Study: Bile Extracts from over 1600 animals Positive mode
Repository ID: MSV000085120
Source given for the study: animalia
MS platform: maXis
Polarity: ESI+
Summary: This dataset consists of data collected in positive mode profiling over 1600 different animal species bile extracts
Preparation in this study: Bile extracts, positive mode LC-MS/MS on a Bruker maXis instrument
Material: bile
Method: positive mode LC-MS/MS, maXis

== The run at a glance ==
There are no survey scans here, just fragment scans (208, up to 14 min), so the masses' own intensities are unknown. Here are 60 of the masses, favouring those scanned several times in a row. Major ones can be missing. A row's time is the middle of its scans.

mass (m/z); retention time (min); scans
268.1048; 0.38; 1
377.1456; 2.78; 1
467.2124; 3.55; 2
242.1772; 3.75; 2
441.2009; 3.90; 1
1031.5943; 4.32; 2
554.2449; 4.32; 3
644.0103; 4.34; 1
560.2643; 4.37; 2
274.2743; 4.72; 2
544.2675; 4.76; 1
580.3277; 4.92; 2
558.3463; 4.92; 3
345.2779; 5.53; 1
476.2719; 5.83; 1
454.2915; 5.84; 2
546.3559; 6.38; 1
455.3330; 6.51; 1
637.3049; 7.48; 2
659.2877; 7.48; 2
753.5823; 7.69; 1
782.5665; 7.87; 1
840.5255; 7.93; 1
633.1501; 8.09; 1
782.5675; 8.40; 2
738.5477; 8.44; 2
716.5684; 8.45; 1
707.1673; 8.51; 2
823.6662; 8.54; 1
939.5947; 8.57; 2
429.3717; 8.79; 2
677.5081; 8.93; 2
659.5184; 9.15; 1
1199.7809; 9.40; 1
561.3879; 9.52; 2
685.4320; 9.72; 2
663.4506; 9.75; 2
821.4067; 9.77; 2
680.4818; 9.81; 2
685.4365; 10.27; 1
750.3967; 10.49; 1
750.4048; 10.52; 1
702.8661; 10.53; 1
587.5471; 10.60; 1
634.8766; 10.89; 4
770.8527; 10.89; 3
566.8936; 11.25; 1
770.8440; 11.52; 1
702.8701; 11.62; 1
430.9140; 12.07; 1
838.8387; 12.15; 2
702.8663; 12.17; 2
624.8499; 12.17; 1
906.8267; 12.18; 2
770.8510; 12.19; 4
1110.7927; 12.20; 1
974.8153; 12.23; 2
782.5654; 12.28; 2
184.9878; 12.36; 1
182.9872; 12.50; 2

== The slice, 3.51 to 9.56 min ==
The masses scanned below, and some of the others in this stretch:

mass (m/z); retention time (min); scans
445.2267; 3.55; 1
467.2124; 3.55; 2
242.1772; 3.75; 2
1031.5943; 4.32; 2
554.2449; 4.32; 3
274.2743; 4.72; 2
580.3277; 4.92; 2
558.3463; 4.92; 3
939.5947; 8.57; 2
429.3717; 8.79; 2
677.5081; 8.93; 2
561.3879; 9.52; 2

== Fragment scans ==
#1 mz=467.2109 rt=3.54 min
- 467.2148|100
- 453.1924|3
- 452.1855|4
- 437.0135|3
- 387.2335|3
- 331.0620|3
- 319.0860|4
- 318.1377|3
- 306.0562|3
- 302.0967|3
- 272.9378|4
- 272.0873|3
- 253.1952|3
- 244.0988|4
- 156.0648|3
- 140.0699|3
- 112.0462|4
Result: Composition C24H32N2NaO6+; not identified further. Another ion of the same compound would help confirm this.

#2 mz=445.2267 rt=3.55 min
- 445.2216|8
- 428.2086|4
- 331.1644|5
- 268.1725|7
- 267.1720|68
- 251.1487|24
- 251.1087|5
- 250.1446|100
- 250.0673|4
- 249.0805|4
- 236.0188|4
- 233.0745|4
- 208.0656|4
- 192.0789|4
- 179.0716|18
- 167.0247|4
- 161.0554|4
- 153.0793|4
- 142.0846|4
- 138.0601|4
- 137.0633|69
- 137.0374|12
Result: [M+H]+ of C24H32N2O6; best candidate, uncertain: JBIR-94, COc1cc(CCC(=O)NCCCCNC(=O)CCc2ccc(O)c(OC)c2)ccc1O. Confidence 0.65.
Annotated peaks: 428.2086 = C24H30NO6+ (NH3 lost); 331.1644 = C18H23N2O4+; 251.1087 = C17H15O2+; 250.1446 = C14H20NO3+; 179.0716 = C10H11O3+; 142.0846 = C7H12NO2+
Candidates for C24H32N2O6 [M+H]+, with the chance of each: JBIR-94, COc1cc(CCC(=O)NCCCCNC(=O)CCc2ccc(O)c(OC)c2)ccc1O: 65%; something else: 35%

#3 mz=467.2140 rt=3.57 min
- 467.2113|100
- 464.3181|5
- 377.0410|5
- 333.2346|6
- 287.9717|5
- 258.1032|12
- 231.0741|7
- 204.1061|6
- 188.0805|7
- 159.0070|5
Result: Elutes with scan 2, and the two masses fit one molecule, C24H32N2O6, as [M+H]+ there and [M+Na]+ here. [M+Na]+ of C24H32N2O6; best candidate, uncertain: JBIR-94, COc1cc(CCC(=O)NCCCCNC(=O)CCc2ccc(O)c(OC)c2)ccc1O. Another ion of the same compound would help confirm this. Confidence 0.61.

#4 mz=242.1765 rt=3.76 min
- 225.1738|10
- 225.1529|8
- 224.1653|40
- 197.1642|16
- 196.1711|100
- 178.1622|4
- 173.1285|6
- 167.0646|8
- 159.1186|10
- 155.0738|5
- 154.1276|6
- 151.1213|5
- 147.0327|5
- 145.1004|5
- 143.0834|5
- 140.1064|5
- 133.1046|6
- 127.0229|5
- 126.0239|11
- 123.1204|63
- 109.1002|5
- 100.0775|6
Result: Best ion formula, uncertain: C13H24NO3+. Confidence 0.53.
Annotated peaks: 224.1653 = C13H22NO2+ (H2O lost); 196.1711 = C12H22NO+ (CH2O2 lost); 145.1004 = C11H13+; 140.1064 = C8H14NO+; 109.1002 = C8H13+

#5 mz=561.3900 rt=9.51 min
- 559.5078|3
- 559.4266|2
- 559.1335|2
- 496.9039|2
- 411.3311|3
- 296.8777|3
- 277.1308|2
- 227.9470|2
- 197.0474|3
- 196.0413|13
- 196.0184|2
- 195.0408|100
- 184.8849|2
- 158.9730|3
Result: Best ion formula, uncertain: C35H54NaO4+. Another ion of the same compound would help confirm this. Confidence 0.74.
Annotated peaks: 195.0408 = C11H8NaO2+

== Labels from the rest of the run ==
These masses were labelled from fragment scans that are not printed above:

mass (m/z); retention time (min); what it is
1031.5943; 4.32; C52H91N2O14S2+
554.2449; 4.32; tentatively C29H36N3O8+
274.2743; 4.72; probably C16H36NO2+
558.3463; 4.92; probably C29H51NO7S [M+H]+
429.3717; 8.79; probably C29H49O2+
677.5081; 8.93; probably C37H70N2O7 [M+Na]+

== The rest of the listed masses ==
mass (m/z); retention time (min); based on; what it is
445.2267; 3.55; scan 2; tentatively JBIR-94, C24H32N2O6 [M+H]+
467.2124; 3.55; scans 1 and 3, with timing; probably [M+Na]+ of the molecule that gives 445.2267 (tentatively JBIR-94)
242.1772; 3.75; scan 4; tentatively C13H24NO3+
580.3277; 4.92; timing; probably [M+Na]+ of the molecule that gives 558.3463 (C29H51NO7S)
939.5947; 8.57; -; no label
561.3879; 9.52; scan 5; tentatively C35H54NaO4+

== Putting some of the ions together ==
- At 3.55 min, 2 masses probably come from one molecule, tentatively JBIR-94 (C24H32N2O6): 445.2267 [M+H]+ and 467.2124 [M+Na]+.
- At 4.92 min, 2 masses probably come from one molecule, C29H51NO7S: 558.3463 [M+H]+ and 580.3277 [M+Na]+.